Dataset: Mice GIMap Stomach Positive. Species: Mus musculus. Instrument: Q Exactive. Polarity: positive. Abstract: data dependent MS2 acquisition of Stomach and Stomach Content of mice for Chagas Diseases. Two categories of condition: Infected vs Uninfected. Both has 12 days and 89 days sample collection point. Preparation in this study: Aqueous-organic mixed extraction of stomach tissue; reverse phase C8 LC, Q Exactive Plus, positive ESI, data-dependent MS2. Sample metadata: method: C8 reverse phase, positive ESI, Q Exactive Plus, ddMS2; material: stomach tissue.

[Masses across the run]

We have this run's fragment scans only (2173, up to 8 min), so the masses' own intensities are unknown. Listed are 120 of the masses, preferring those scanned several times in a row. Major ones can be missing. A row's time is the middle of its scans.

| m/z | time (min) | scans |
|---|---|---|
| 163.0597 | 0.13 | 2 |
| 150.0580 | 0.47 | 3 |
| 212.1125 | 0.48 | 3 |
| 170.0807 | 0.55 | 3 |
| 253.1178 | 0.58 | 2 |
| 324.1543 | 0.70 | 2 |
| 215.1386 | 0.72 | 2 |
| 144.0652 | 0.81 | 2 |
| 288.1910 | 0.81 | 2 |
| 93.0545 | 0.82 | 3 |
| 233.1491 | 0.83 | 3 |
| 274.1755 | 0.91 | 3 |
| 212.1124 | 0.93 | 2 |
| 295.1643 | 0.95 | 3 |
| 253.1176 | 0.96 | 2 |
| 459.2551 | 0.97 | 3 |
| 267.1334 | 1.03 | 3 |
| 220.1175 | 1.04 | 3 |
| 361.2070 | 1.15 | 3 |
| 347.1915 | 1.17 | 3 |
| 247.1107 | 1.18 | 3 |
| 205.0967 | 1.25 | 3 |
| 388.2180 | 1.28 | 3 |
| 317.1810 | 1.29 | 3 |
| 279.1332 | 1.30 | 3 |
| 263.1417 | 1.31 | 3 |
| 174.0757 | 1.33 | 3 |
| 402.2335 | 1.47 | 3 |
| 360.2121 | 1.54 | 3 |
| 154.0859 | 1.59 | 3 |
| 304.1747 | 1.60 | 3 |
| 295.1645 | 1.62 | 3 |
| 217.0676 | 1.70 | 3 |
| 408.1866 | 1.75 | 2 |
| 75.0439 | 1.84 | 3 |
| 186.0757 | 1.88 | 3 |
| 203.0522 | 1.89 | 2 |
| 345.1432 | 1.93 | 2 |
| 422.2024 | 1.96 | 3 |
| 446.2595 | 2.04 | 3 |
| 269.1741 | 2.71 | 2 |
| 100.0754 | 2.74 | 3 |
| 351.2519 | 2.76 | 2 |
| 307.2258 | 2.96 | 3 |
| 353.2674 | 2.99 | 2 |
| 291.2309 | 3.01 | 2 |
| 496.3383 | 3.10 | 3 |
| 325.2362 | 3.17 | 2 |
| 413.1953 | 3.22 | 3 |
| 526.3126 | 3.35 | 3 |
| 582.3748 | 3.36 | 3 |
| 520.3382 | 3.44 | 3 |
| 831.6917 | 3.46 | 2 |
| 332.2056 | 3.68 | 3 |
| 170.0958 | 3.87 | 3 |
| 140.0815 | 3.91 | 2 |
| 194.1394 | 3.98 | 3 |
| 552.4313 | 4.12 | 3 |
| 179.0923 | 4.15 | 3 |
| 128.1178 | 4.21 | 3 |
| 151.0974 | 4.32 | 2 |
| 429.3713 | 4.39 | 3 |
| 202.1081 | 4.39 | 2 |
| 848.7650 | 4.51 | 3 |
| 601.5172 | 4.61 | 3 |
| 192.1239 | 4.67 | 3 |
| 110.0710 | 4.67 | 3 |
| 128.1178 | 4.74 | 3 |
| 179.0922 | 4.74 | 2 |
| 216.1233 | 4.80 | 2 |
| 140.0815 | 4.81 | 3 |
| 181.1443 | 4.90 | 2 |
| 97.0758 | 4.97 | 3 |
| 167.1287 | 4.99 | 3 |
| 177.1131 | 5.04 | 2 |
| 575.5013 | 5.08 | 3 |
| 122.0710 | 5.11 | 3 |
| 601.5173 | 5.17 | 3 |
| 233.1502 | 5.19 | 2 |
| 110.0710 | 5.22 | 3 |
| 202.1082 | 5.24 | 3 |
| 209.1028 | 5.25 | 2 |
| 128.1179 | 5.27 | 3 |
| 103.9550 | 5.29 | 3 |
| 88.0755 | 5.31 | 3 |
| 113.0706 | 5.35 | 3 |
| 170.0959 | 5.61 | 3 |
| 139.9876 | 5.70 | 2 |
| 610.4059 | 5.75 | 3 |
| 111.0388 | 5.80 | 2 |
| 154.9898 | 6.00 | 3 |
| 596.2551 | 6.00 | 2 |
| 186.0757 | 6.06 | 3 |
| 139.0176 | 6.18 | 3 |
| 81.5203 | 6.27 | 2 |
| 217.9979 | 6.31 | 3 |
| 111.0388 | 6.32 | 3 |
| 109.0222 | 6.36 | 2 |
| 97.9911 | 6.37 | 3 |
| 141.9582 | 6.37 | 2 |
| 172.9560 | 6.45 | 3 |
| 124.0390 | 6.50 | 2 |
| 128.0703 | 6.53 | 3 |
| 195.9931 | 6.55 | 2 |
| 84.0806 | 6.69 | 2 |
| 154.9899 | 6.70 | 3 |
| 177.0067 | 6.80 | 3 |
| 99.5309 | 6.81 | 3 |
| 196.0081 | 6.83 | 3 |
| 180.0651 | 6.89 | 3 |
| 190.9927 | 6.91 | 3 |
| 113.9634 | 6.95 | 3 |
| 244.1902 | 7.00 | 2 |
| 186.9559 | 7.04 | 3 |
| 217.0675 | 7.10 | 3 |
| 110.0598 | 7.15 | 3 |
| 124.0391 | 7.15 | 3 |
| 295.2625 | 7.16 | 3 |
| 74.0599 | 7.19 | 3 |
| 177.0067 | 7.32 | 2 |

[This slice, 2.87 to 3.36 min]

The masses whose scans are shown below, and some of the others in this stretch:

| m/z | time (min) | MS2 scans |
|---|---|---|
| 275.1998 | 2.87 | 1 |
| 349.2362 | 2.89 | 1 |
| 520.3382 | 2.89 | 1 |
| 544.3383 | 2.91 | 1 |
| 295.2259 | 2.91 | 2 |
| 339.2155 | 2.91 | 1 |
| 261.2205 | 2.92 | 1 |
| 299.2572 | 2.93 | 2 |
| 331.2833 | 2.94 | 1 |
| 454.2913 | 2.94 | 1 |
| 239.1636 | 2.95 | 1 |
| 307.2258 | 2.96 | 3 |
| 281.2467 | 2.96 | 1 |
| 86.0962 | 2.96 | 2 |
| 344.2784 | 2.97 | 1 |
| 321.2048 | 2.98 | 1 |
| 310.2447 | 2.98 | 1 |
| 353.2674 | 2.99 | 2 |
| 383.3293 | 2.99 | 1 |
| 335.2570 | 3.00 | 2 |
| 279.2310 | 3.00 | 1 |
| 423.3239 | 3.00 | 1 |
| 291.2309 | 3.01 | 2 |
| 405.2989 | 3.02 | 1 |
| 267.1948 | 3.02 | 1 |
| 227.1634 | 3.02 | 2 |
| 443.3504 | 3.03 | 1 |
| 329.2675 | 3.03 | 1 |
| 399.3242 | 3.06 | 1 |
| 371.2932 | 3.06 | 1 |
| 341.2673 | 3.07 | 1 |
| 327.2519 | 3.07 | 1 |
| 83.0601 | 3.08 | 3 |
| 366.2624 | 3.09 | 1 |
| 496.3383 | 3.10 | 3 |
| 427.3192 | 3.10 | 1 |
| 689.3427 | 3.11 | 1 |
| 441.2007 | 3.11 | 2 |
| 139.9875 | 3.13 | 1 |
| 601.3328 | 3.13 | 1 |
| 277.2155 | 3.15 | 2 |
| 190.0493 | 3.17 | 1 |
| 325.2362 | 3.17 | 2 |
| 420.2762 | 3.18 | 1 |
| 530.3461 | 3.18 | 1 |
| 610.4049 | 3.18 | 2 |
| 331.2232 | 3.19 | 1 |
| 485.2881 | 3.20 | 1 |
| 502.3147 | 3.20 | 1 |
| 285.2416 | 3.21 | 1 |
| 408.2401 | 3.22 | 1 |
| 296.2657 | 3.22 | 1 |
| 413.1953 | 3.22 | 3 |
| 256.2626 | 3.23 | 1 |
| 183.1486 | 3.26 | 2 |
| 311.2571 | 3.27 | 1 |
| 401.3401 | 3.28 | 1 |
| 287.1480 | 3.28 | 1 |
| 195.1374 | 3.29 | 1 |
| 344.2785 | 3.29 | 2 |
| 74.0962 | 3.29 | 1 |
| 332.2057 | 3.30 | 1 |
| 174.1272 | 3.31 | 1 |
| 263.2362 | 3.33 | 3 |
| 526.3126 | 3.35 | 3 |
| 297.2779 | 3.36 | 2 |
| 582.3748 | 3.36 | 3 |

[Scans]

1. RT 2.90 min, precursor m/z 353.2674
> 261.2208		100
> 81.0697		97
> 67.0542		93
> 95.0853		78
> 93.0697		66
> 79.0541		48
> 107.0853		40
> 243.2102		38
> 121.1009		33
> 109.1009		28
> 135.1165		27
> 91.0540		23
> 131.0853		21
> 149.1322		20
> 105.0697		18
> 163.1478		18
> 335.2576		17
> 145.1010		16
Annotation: Neutral losses: H2O to 335.2576. Assigned product ions: 261.2208 C18H29O+, 95.0853 C7H11+, 93.0697 C7H9+, 81.0697 C6H9+, 79.0541 C6H7+, 67.0542 C5H7+. A weak lead: MG 18:3, C21H36O4, [M+H]+. (p = 0.57)

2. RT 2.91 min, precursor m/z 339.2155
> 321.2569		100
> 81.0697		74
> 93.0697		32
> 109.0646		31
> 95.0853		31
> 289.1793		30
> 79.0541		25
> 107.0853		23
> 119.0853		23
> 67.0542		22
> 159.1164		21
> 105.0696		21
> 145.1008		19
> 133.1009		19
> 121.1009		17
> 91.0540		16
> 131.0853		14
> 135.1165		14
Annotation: Assigned product ions: 289.1793 C18H25O3+, 109.0646 C7H9O+, 95.0853 C7H11+, 93.0697 C7H9+, 81.0697 C6H9+, 79.0541 C6H7+. Ion formula C19H31O5+; adduct and structure open. (p = 0.99)

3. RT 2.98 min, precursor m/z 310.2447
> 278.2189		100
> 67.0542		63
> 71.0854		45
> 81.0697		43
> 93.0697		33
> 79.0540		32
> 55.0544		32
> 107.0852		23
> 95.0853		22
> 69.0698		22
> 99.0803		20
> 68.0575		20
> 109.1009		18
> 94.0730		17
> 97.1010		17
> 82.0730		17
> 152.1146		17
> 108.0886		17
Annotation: Neutral losses: CH4O to 278.2189. Tentative composition C19H33O3+. The selected precursor is its M+1 isotope peak. (p = 0.75)

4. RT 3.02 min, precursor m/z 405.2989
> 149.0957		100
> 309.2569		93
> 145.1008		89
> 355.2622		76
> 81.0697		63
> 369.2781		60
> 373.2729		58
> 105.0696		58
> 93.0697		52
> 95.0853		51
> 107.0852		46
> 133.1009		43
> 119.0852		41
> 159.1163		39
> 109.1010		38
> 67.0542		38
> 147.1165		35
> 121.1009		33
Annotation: Neutral losses: CH4O to 373.2729, 2 H2O to 369.2781. Assigned ions: 355.2622 C24H35O2+, 309.2569 C23H33+, 149.0957 C10H13O+, 145.1008 C11H13+. Tentatively methyl (3alpha)-3-hydroxy-12-oxocholan-24-oate, COC(=O)CCC(C)C1CCC2C3CCC4CC(O)CCC4(C)C3CC(=O)C12C (C25H40O4, [M+H]+). (p = 0.51). Likely class: Steroids and steroid derivatives.
Possible structures for C25H40O4 [M+H]+ (probability):
0.51 methyl (3alpha)-3-hydroxy-12-oxocholan-24-oate, COC(=O)CCC(C)C1CCC2C3CCC4CC(O)CCC4(C)C3CC(=O)C12C
0.09 COC1CCC2(C)C(CCC3C2CC(=O)C2(C)C(C(C)CCC(=O)O)CCC32)C1
0.08 COC(=O)CCC(C)C1CCC2C3CCC4CCCCC4(C)C3C(O)C(=O)C12C
0.04 COC(=O)CCC(C)C1CCC2C3C(=O)CC4CC(O)CCC4(C)C3CCC12C
0.28 not listed

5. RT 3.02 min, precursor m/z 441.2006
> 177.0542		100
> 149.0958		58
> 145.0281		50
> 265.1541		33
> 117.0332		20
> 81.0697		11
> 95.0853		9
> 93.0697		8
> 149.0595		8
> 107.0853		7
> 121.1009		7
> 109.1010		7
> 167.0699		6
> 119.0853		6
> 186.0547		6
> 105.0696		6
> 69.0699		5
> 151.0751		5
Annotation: Assigned product ions: 265.1541 C14H21N2O3+, 177.0542 C10H9O3+, 149.0958 C10H13O+, 145.0281 C9H5O2+. Likely Diferuloyl putrescine, COc1cc(C=CC(=O)NCCCCNC(=O)C=Cc2ccc(O)c(OC)c2)ccc1O (C24H28N2O6, [M+H]+). (p = 0.79). Likely class: Cinnamic acids and derivatives.
Possible structures for C24H28N2O6 [M+H]+ (probability):
0.79 Diferuloyl putrescine, COc1cc(C=CC(=O)NCCCCNC(=O)C=Cc2ccc(O)c(OC)c2)ccc1O
0.21 not listed

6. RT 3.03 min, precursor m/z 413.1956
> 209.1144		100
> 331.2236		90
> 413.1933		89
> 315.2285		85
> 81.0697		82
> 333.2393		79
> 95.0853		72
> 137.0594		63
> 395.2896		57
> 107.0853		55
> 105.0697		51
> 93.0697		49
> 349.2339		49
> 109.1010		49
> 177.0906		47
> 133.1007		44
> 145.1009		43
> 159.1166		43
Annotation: Neutral losses: SO3 to 333.2393. Fragments with one fitting formula: 137.0594 C8H9O2+, 107.0853 C8H11+, 105.0697 C8H9+, 95.0853 C7H11+, 81.0697 C6H9+. No formula scored well. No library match.

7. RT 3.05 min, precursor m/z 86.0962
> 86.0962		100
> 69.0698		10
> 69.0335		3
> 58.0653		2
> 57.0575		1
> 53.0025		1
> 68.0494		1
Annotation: Neutral losses: NH3 to 69.0698, C2H4 to 58.0653. Assigned product ions: 69.0698 C5H9+, 58.0653 C3H8N+. Ion C5H12N+, likely [M+H]+ of C5H11N; structure open. (p = 0.80).
Possible structures for C5H11N [M+H]+ (probability):
0.07 pentan-2-imine, CCCC(C)=N
0.07 Piperidine, C1CCNCC1
0.86 not listed

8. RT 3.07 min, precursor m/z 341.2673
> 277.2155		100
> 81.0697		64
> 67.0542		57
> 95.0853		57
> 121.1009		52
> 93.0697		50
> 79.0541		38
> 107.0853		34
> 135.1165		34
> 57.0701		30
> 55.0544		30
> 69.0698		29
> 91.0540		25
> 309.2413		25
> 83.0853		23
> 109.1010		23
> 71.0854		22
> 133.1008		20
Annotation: Neutral losses: CH4O to 309.2413. Ion C20H37O4+, likely [M+H]+ of C20H36O4; structure open. (p = 0.85). Likely class: Fatty Acyls.
Possible structures for C20H36O4 [M+H]+ (probability):
0.43 dimethyl (E)-octadec-9-enedioate, COC(=O)CCCCCCCC=CCCCCCCCC(=O)OC
0.57 not listed

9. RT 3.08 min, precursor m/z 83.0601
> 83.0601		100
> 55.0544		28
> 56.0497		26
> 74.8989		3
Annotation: Neutral losses: HCN to 56.0497. Ion C4H7N2+, likely [M+H]+ of C4H6N2; structure open.

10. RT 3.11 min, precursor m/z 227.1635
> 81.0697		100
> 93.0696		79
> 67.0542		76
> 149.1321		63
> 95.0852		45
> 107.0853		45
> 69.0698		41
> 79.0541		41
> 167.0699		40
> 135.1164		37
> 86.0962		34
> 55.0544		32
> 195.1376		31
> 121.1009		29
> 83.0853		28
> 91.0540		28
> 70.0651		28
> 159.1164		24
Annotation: Neutral losses: CH4O to 195.1376. Fragments with one fitting formula: 149.1321 C11H17+, 95.0852 C7H11+, 93.0696 C7H9+, 81.0697 C6H9+, 67.0542 C5H7+. No formula scored well. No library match.

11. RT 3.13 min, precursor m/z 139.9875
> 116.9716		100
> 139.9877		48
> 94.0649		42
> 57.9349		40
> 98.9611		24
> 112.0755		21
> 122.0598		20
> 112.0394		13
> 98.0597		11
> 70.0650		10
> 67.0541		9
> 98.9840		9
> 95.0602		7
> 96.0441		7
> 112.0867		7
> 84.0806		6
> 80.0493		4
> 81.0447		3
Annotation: No formula scored well. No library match.

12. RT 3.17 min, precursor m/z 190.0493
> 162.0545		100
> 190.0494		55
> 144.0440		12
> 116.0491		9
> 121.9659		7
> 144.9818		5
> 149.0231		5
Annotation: Neutral losses: CO to 162.0545, CH2O2 to 144.0440. Fragment formulas: 162.0545 C9H8NO2+, 144.0440 C9H6NO+, 116.0491 C8H6N+. [M+H]+ of C10H7NO3; a weak lead is Kynurenic acid, O=C(O)c1cc(=O)c2ccccc2[nH]1 or something close to it. (p = 0.52). Likely class: Quinolines and derivatives.
Possible structures for C10H7NO3 [M+H]+ (probability):
0.39 Kynurenic acid, O=C(O)c1cc(=O)c2ccccc2[nH]1
0.05 8-hydroxy-2-quinolinecarboxylic acid, O=C(O)c1ccc2cccc(O)c2n1
0.56 not listed

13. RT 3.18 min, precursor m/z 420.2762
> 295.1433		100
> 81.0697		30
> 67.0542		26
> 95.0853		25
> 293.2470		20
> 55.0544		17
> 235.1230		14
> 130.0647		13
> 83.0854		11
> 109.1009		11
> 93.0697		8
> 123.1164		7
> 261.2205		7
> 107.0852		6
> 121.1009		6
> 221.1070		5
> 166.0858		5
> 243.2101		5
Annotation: Fragments with one fitting formula: 130.0647 C9H8N+, 95.0853 C7H11+, 81.0697 C6H9+, 67.0542 C5H7+, 55.0544 C4H7+. Formula candidates: C21H42NO5S+, score 0.40; C24H39ClN3O+, score 0.09. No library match.

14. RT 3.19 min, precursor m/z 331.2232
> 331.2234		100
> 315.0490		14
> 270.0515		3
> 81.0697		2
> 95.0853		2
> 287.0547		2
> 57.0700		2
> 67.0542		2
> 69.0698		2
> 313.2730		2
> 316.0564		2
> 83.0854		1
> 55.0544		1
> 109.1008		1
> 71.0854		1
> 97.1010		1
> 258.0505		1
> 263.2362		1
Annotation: Assigned ions: 95.0853 C7H11+, 81.0697 C6H9+, 57.0700 C4H9+. Tentative composition C19H32NaO3+.

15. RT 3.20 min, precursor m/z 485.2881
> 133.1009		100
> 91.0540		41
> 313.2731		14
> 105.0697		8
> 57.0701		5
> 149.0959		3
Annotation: Assigned product ions: 133.1009 C10H13+, 105.0697 C8H9+, 91.0540 C7H7+. Likely CCCc1ccc(C2OC(C(O)CO)C3OC(c4ccc(CCC)cc4)OC(CCC)C3O2)cc1 (C29H40O6, [M+H]+). (p = 0.86). Likely class: Benzene and substituted derivatives.
Possible structures for C29H40O6 [M+H]+ (probability):
0.86 CCCc1ccc(C2OC(C(O)CO)C3OC(c4ccc(CCC)cc4)OC(CCC)C3O2)cc1
0.14 not listed

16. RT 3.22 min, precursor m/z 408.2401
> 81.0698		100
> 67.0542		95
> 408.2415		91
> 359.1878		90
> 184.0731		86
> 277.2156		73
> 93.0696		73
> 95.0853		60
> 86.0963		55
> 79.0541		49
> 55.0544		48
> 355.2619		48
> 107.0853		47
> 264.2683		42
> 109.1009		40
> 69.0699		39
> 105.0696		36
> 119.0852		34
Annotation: Formula candidates: C19H38NO6S+, score 0.83; C22H35ClN3O2+, score 0.09. Assuming C19H38NO6S+: assigned ions: 359.1878 C18H31O5S+, 277.2156 C18H29O2+, 81.0698 C6H9+, 67.0542 C5H7+. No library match.

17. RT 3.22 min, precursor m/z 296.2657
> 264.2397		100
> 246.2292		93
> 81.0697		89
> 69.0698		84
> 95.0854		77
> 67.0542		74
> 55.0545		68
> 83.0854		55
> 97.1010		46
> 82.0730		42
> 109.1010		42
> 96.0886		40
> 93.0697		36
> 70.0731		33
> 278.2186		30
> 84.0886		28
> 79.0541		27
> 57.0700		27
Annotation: Neutral losses: CH4O to 264.2397. Ion formula C19H35O2+; adduct and structure open. (p = 0.98) Likely class: Fatty Acyls. The selected precursor is its M+1 isotope peak.

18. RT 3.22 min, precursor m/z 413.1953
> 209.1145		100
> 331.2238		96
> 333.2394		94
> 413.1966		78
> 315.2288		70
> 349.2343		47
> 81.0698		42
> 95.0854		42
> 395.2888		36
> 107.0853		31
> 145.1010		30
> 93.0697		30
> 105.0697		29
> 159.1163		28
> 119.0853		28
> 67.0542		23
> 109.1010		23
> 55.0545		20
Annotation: Neutral losses: SO3 to 333.2394. Fragments: 333.2394 C19H34NaO3+, 331.2238 C19H32NaO3+, 315.2288 C19H32NaO2+, 209.1145 C10H18NaO3+. Ion C19H34NaO6S+, likely [M+Na]+ of C19H34O6S; structure open. (p = 0.73)

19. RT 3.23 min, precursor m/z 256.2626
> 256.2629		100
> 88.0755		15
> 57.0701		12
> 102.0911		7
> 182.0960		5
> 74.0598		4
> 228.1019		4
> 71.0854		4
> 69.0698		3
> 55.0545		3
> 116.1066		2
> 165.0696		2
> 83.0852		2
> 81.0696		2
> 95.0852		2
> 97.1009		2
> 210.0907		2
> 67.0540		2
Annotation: Assigned product ions: 88.0755 C4H10NO+, 57.0701 C4H9+. [M+H]+ of C16H33NO; probably Palmitamide, CCCCCCCCCCCCCCCC(N)=O or a near isomer. (p = 0.84) Likely class: Fatty Acyls.

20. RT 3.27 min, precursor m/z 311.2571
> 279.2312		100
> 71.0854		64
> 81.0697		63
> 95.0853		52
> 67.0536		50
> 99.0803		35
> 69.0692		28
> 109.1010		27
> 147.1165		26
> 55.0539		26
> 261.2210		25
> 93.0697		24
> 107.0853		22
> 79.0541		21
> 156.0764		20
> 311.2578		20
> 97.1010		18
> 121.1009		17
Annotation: Neutral losses: CH4O to 279.2312. Peaks explained: 279.2312 C18H31O2+, 81.0697 C6H9+, 71.0854 C5H11+. A weak lead: FA 18:2;O methyl ester, C19H34O3, [M+H]+. (p = 0.66)

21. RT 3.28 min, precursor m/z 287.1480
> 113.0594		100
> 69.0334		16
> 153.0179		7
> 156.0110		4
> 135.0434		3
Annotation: Assigned product ions: 153.0179 C7H5O4+, 113.0594 C6H9O2+, 69.0334 C4H5O+. Ion C14H23O6+, likely [M+H]+ of C14H22O6; structure open. (p = 0.86).
Possible structures for C14H22O6 [M+H]+ (probability):
0.55 C=C(C)C(=O)OCCOCCOCCOC(=O)C(=C)C
0.07 C=C(C)C(=O)OC(C)OCCOC(C)OC(=O)C(=C)C
0.38 not listed

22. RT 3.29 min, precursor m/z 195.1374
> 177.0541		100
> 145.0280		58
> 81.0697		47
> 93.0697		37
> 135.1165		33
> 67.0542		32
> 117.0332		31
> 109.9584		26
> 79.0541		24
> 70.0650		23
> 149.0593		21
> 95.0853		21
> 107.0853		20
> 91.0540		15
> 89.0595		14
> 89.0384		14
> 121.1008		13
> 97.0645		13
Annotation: Neutral losses: C2H4O2 to 135.1165. Fragments with one fitting formula: 135.1165 C10H15+, 93.0697 C7H9+, 81.0697 C6H9+, 79.0541 C6H7+, 67.0542 C5H7+. No formula scored well. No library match.

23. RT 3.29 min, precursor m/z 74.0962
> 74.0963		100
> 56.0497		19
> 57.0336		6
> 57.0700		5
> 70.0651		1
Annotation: Neutral losses: NH3 to 57.0700. Tentative composition C4H12N+.

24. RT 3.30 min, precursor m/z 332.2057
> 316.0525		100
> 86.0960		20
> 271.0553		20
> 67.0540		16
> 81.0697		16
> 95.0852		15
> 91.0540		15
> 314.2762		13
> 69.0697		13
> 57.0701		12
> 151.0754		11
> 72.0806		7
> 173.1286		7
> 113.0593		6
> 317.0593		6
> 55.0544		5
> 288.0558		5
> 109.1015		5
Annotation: Tentative composition C16H30NO6+. This scan alone may not settle the call.

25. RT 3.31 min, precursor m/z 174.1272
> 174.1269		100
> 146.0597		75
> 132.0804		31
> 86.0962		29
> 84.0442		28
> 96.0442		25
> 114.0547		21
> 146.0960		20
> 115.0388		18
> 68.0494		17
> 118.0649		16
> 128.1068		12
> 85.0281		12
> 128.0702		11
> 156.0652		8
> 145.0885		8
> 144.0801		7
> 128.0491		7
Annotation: Neutral losses: C2H4 to 146.0960, C3H6 to 132.0804, C4H8 to 118.0649. Assigned product ions: 132.0804 C9H10N+, 86.0962 C5H12N+. Ion formula C12H16N+; adduct and structure open.

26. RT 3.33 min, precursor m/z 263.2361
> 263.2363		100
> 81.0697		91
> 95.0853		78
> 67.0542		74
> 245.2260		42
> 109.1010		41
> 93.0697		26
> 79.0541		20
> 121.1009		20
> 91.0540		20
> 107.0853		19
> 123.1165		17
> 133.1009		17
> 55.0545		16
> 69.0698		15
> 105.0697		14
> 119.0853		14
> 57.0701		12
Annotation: Neutral losses: H2O to 245.2260. Peaks explained: 245.2260 C18H29+, 95.0853 C7H11+, 81.0697 C6H9+, 67.0542 C5H7+. Ion formula C18H31O+; adduct and structure open. (p = 1.00) Likely class: Fatty Acyls.

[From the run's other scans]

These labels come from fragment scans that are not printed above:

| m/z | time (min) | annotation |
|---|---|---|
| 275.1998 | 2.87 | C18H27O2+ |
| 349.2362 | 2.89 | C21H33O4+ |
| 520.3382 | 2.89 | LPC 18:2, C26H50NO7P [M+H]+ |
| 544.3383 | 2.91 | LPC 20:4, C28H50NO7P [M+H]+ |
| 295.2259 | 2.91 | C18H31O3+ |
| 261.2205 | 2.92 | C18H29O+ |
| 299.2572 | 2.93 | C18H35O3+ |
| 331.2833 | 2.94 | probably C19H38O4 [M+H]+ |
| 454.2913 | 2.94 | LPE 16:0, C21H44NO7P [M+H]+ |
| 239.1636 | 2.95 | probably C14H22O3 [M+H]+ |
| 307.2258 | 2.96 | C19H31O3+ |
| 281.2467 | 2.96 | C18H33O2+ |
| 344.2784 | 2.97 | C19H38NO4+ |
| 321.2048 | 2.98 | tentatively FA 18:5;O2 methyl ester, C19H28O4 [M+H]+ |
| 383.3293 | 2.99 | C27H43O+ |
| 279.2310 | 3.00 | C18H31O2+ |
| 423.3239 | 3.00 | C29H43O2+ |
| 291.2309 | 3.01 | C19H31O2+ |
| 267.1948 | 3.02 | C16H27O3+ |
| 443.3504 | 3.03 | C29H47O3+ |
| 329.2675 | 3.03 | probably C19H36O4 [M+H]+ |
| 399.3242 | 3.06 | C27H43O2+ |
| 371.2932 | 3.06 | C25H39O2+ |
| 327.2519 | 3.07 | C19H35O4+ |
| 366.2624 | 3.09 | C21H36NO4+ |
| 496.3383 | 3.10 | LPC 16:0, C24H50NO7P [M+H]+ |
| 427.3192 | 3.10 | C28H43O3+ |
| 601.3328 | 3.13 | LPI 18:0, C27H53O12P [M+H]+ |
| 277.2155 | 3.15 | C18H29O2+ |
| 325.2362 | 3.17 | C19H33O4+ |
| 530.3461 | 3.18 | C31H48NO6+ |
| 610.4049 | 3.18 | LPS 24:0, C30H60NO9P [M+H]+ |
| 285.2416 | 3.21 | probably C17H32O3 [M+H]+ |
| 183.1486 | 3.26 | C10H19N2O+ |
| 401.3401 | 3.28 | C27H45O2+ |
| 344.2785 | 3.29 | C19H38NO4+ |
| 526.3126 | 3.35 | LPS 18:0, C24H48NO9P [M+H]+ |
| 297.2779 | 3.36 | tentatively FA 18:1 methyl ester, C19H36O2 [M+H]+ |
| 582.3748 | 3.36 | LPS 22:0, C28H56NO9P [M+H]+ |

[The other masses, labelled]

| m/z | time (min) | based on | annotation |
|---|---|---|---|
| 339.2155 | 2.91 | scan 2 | C19H31O5+ |
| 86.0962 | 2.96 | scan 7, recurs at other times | probably C5H11N [M+H]+ (perhaps background, or a peak's tail) |
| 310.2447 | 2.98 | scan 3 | perhaps an isotope peak of C19H33O3+ |
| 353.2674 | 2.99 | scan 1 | tentatively MG 18:3, C21H36O4 [M+H]+ |
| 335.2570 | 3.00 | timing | probably [M+H-H2O]+ of the molecule that gives 353.2674 (tentatively MG 18:3) |
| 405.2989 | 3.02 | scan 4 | tentatively methyl (3alpha)-3-hydroxy-12-oxocholan-24-oate, C25H40O4 [M+H]+ |
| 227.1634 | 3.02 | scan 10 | unlabelled |
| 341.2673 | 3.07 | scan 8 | probably C20H36O4 [M+H]+ |
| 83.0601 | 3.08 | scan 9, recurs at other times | probably C4H6N2 [M+H]+ (perhaps background, or a peak's tail) |
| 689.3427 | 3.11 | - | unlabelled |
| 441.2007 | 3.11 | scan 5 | likely Diferuloyl putrescine, C24H28N2O6 [M+H]+ |
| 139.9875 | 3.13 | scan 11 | unlabelled |
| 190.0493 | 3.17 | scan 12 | tentatively Kynurenic acid or an isomer, C10H7NO3 [M+H]+ |
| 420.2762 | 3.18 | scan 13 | unlabelled |
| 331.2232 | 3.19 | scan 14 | tentatively C19H32NaO3+ |
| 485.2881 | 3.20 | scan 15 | likely CCCc1ccc(C2OC(C(O)CO)C3OC(c4ccc(CCC)cc4)OC(CCC)C3O2)cc1, C29H40O6 [M+H]+ |
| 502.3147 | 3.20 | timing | probably [M+NH4]+ of the molecule that gives 485.2881 (C29H40O6) |
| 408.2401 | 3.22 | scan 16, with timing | probably [M+NH4]+ of the molecule that gives 413.1953 (C19H34O6S) |
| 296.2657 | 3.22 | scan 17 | perhaps an isotope peak of C19H35O2+ |
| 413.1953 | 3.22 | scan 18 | probably C19H34O6S [M+Na]+ |
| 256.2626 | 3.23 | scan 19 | likely Palmitamide or an isomer, C16H33NO [M+H]+, usually a lab contaminant |
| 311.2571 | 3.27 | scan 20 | tentatively FA 18:2;O methyl ester, C19H34O3 [M+H]+ |
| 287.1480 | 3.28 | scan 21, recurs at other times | probably C14H22O6 [M+H]+ (perhaps background, or a peak's tail) |
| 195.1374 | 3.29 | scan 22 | unlabelled |
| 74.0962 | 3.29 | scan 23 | tentatively C4H12N+ |
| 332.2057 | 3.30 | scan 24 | tentatively C16H30NO6+ |
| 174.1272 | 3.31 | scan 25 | probably C12H16N+ |
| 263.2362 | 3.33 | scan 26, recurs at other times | C18H31O+ (perhaps background, or a peak's tail) |

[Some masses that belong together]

- At 2.99 min, 2 masses probably come from one molecule, tentatively MG 18:3 (C21H36O4): 353.2674 [M+H]+ and 335.2570 [M+H-H2O]+.
- At 3.20 min, 2 masses probably come from one molecule, likely CCCc1ccc(C2OC(C(O)CO)C3OC(c4ccc(CCC)cc4)OC(CCC)C3O2)cc1 (C29H40O6): 485.2881 [M+H]+ and 502.3147 [M+NH4]+.
- At 3.22 min, 2 masses probably come from one molecule, C19H34O6S: 413.1953 [M+Na]+ and 408.2401 [M+NH4]+.